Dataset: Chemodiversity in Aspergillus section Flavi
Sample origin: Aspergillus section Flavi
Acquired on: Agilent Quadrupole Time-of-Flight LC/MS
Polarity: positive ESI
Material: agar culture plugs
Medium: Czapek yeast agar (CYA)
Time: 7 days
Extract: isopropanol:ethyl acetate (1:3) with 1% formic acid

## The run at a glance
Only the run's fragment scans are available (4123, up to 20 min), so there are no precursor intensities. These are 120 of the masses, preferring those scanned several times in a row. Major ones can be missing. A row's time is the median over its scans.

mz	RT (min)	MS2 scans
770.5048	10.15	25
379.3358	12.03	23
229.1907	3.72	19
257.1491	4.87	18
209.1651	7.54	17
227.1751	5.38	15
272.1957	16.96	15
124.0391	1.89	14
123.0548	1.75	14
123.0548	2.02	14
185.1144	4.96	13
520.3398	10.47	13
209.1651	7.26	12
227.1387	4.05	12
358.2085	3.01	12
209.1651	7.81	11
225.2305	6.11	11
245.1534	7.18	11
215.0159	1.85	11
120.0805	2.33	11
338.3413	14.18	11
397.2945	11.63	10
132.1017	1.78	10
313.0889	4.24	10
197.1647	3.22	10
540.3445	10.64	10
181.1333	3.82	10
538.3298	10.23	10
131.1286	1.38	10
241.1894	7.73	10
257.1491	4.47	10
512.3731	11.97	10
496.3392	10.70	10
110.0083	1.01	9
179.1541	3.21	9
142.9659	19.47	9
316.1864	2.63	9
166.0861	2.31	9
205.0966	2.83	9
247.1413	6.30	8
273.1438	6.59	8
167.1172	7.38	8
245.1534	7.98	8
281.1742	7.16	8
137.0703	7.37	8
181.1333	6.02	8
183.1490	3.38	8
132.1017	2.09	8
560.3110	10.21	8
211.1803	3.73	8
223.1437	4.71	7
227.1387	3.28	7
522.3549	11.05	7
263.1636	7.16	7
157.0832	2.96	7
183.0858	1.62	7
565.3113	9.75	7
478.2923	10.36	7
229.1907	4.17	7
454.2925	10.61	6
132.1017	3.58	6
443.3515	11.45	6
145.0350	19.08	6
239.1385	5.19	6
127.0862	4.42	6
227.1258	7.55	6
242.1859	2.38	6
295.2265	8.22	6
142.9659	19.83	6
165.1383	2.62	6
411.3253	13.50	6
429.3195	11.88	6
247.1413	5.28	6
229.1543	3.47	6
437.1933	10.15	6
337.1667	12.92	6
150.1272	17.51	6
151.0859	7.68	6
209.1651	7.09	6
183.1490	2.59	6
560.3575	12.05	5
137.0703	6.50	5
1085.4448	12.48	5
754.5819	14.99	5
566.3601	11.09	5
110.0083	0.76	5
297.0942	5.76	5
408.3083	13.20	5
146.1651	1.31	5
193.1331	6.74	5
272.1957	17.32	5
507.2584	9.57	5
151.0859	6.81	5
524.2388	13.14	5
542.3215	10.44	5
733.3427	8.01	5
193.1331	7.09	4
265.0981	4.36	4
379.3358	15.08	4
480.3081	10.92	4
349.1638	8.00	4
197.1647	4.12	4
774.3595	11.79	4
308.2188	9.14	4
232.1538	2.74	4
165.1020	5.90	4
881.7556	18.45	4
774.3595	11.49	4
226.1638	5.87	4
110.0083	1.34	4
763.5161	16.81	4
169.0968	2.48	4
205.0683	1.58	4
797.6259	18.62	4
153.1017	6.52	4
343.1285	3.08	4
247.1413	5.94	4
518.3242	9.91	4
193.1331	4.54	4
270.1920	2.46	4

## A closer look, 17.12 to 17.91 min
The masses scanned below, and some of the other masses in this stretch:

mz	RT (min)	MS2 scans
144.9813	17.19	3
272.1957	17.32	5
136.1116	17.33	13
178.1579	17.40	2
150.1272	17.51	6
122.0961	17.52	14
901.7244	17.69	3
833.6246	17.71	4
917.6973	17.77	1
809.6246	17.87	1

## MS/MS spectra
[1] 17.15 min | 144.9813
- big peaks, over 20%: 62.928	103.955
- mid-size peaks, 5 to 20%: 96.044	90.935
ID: Reads as inorganic or metal-containing ion. (p = 0.80)

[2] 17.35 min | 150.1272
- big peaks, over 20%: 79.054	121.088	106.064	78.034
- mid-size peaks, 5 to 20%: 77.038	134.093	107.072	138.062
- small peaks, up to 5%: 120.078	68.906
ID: The ion is C10H16N+. (p = 0.97).
Assigned peaks:
  m/z 121.088 C8H11N+•
  m/z 79.054 C6H7+ (loss of C4H9N)
  m/z 78.034 C5H4N+ (loss of C5H12)
  m/z 77.038 C6H5+ (loss of C4H11N)

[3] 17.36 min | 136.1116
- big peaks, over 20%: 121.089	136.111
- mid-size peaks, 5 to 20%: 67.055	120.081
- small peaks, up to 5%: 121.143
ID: The ion is C9H14N+. (p = 1.00).
Assigned peaks:
  m/z 136.111 precursor
  m/z 121.089 C8H11N+•
  m/z 120.081 C8H10N+ (loss of CH4)
  m/z 67.055 C5H7+ (loss of C4H7N)

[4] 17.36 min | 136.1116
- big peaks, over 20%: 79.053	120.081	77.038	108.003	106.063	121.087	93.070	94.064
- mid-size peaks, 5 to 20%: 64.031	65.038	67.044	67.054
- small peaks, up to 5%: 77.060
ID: The ion is C9H14N+. (p = 1.00).
Assigned peaks:
  m/z 120.081 C8H10N+ (loss of CH4)
  m/z 93.070 C7H9+ (loss of C2H5N)
  m/z 79.053 C6H7+ (loss of C3H7N)
  m/z 77.038 C6H5+ (loss of C3H9N)
  m/z 67.054 C5H7+ (loss of C4H7N)
  m/z 65.038 C5H5+ (loss of C4H9N)
  m/z 64.031 C5H4+•

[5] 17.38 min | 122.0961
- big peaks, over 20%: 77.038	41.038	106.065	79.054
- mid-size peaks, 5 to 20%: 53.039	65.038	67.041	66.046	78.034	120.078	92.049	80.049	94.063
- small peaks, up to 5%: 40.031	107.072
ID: Likely formula C8H11N ([M+H]+, ion C8H12N+). (p = 0.99). Likely class: Pyridines and derivatives.
Assigned peaks:
  m/z 106.065 C7H8N+ (loss of CH4)
  m/z 92.049 C6H6N+ (loss of C2H6)
  m/z 80.049 C5H6N+ (loss of C3H6)
  m/z 79.054 C6H7+ (loss of C2H5N)
  m/z 78.034 C5H4N+ (loss of C3H8)
  m/z 77.038 C6H5+ (loss of C2H7N)
  m/z 65.038 C5H5+ (loss of C3H7N)
  m/z 53.039 C4H5+ (loss of C4H7N)
  m/z 41.038 C3H5+ (loss of C5H7N)
Candidates for C8H11N [M+H]+, with the chance of each:
  2,4,6-Trimethylpyridine, Cc1cc(C)nc(C)c1, p=28%
  2,3,6-trimethylpyridine, Cc1ccc(C)c(C)n1, p=6%
  2,3,5-Trimethylpyridine, Cc1cnc(C)c(C)c1, p=4%
  other, p=62%

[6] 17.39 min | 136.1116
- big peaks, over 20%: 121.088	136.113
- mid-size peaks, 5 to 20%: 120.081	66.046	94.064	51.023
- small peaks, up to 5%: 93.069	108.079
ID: The ion is C9H14N+. (p = 1.00).
Assigned peaks:
  m/z 136.113 precursor
  m/z 121.088 C8H11N+•
  m/z 120.081 C8H10N+ (loss of CH4)
  m/z 94.064 C6H8N+ (loss of C3H6)
  m/z 51.023 C4H3+ (loss of C5H11N)

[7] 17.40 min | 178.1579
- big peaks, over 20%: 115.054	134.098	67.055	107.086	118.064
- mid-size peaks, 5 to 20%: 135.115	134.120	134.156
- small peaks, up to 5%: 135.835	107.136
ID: Ion formula probably C12H20N+. A better scan would help confirm this.

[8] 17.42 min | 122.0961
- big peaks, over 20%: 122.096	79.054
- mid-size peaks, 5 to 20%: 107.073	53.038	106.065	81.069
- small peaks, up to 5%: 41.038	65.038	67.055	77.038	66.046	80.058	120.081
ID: The ion is C8H12N+. (p = 1.00). Likely class: Pyridines and derivatives.
Assigned peaks:
  m/z 122.096 precursor
  m/z 107.073 C7H9N+•
  m/z 106.065 C7H8N+ (loss of CH4)
  m/z 81.069 C6H9+ (loss of C2H3N)
  m/z 79.054 C6H7+ (loss of C2H5N)
  m/z 77.038 C6H5+ (loss of C2H7N)
  m/z 67.055 C5H7+ (loss of C3H5N)
  m/z 65.038 C5H5+ (loss of C3H7N)
  m/z 53.038 C4H5+ (loss of C4H7N)
  m/z 41.038 C3H5+ (loss of C5H7N)

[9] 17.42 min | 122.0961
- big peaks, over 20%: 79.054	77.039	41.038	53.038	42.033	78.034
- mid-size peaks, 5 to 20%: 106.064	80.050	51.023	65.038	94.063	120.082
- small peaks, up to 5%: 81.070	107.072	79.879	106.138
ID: Likely formula C8H11N ([M+H]+, ion C8H12N+). (p = 0.98). Likely class: Pyridines and derivatives.
Assigned peaks:
  m/z 106.064 C7H8N+ (loss of CH4)
  m/z 81.070 C6H9+ (loss of C2H3N)
  m/z 80.050 C5H6N+ (loss of C3H6)
  m/z 79.054 C6H7+ (loss of C2H5N)
  m/z 78.034 C5H4N+ (loss of C3H8)
  m/z 77.039 C6H5+ (loss of C2H7N)
  m/z 65.038 C5H5+ (loss of C3H7N)
  m/z 53.038 C4H5+ (loss of C4H7N)
  m/z 51.023 C4H3+ (loss of C4H9N)
  m/z 42.033 C2H4N+ (loss of C6H8)
  m/z 41.038 C3H5+ (loss of C5H7N)
Candidates for C8H11N [M+H]+, with the chance of each:
  2,4,6-Trimethylpyridine, Cc1cc(C)nc(C)c1, p=28%
  2,3,6-trimethylpyridine, Cc1ccc(C)c(C)n1, p=6%
  2,3,5-Trimethylpyridine, Cc1cnc(C)c(C)c1, p=4%
  other, p=62%

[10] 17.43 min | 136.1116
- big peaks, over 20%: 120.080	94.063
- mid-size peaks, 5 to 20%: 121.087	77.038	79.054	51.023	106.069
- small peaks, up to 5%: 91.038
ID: The ion is C9H14N+. (p = 1.00).
Assigned peaks:
  m/z 121.087 C8H11N+•
  m/z 120.080 C8H10N+ (loss of CH4)
  m/z 79.054 C6H7+ (loss of C3H7N)
  m/z 77.038 C6H5+ (loss of C3H9N)
  m/z 51.023 C4H3+ (loss of C5H11N)
Candidates, with the chance of each:
  Trimethylphenylammonium, C[N+](C)(C)c1ccccc1 as [M]+, p=17%
  N,N,4-trimethylaniline, Cc1ccc(N(C)C)cc1 as [M+H]+, p=5%
  other, p=78%

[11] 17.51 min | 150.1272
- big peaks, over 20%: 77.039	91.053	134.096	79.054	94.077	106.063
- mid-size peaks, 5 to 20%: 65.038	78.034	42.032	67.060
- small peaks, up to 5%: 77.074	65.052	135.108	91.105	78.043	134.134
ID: The ion is C10H16N+. (p = 1.00).
Assigned peaks:
  m/z 134.096 C9H12N+ (loss of CH4)
  m/z 91.053 C7H7+ (loss of C3H9N)
  m/z 79.054 C6H7+ (loss of C4H9N)
  m/z 78.034 C5H4N+ (loss of C5H12)
  m/z 77.039 C6H5+ (loss of C4H11N)
  m/z 65.038 C5H5+ (loss of C5H11N)

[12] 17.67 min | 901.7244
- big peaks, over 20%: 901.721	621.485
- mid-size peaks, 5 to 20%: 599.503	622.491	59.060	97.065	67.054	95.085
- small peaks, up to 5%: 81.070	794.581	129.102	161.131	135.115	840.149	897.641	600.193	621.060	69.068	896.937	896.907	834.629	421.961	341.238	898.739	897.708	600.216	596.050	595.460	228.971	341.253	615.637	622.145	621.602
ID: Low-mass fragments fit 97.065 C6H9O+, 95.085 C7H11+, 81.070 C6H9+, 67.054 C5H7+, 59.060 C2H7N2+. Formula: undetermined. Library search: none.

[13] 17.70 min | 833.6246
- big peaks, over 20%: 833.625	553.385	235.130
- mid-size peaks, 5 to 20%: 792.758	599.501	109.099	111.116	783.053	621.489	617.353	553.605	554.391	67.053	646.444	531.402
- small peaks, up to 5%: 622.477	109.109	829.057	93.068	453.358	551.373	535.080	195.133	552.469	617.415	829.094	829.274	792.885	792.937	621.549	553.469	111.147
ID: Ion formula probably C51H86NaO7+. A better scan would help confirm this. (p = 0.71).
Assigned peaks:
  m/z 833.625 precursor
  m/z 621.489 C41H65O4+
  m/z 617.415 C38H58NaO5+
  m/z 551.373 C35H51O5+
  m/z 453.358 C27H49O5+
  m/z 235.130 C12H20NaO3+
  m/z 111.116 C8H15+
  m/z 67.053 C5H7+
Candidates for C51H86O7 [M+Na]+, with the chance of each:
  CCC=CCC1C(O)CCC1CC(=O)OCC(COC(=O)CCCCCCCC=CCC=CCCCCC)OC(=O)CCCCCCCC=CCC=CCCCCC, p=16%
  CCC=CCC1C(O)CCC1CC(=O)OC(COC(=O)CCCCCCCC=CCC=CCCCCC)COC(=O)CCCCCCCC=CCC=CCCCCC, p=6%
  other, p=78%

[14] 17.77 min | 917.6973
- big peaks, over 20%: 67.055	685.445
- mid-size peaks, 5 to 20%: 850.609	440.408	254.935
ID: Ion formula probably C55H98O8P+. (p = 0.54).
Assigned peaks:
  m/z 67.055 C5H7+

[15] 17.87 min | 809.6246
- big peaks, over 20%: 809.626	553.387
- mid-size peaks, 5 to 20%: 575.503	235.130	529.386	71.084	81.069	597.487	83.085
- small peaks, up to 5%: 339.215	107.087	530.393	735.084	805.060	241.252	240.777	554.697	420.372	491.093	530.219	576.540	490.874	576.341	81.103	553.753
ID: Low-mass fragments fit 83.085 C6H11+, 81.069 C6H9+. Formula: undetermined. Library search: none.

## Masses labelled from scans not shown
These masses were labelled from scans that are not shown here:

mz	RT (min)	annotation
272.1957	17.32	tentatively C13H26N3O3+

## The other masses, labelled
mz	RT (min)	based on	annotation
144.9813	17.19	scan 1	probably an inorganic or metal-containing ion
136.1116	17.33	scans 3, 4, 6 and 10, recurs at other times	C9H14N+ (perhaps background, or a peak's tail)
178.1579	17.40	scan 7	tentatively C12H20N+
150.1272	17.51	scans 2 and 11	C10H16N+
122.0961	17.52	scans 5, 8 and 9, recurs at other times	probably C8H11N [M+H]+ (perhaps background, or a peak's tail)
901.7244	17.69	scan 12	unlabelled
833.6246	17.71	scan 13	tentatively C51H86NaO7+
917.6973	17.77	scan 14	tentatively C55H98O8P+
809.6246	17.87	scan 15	unlabelled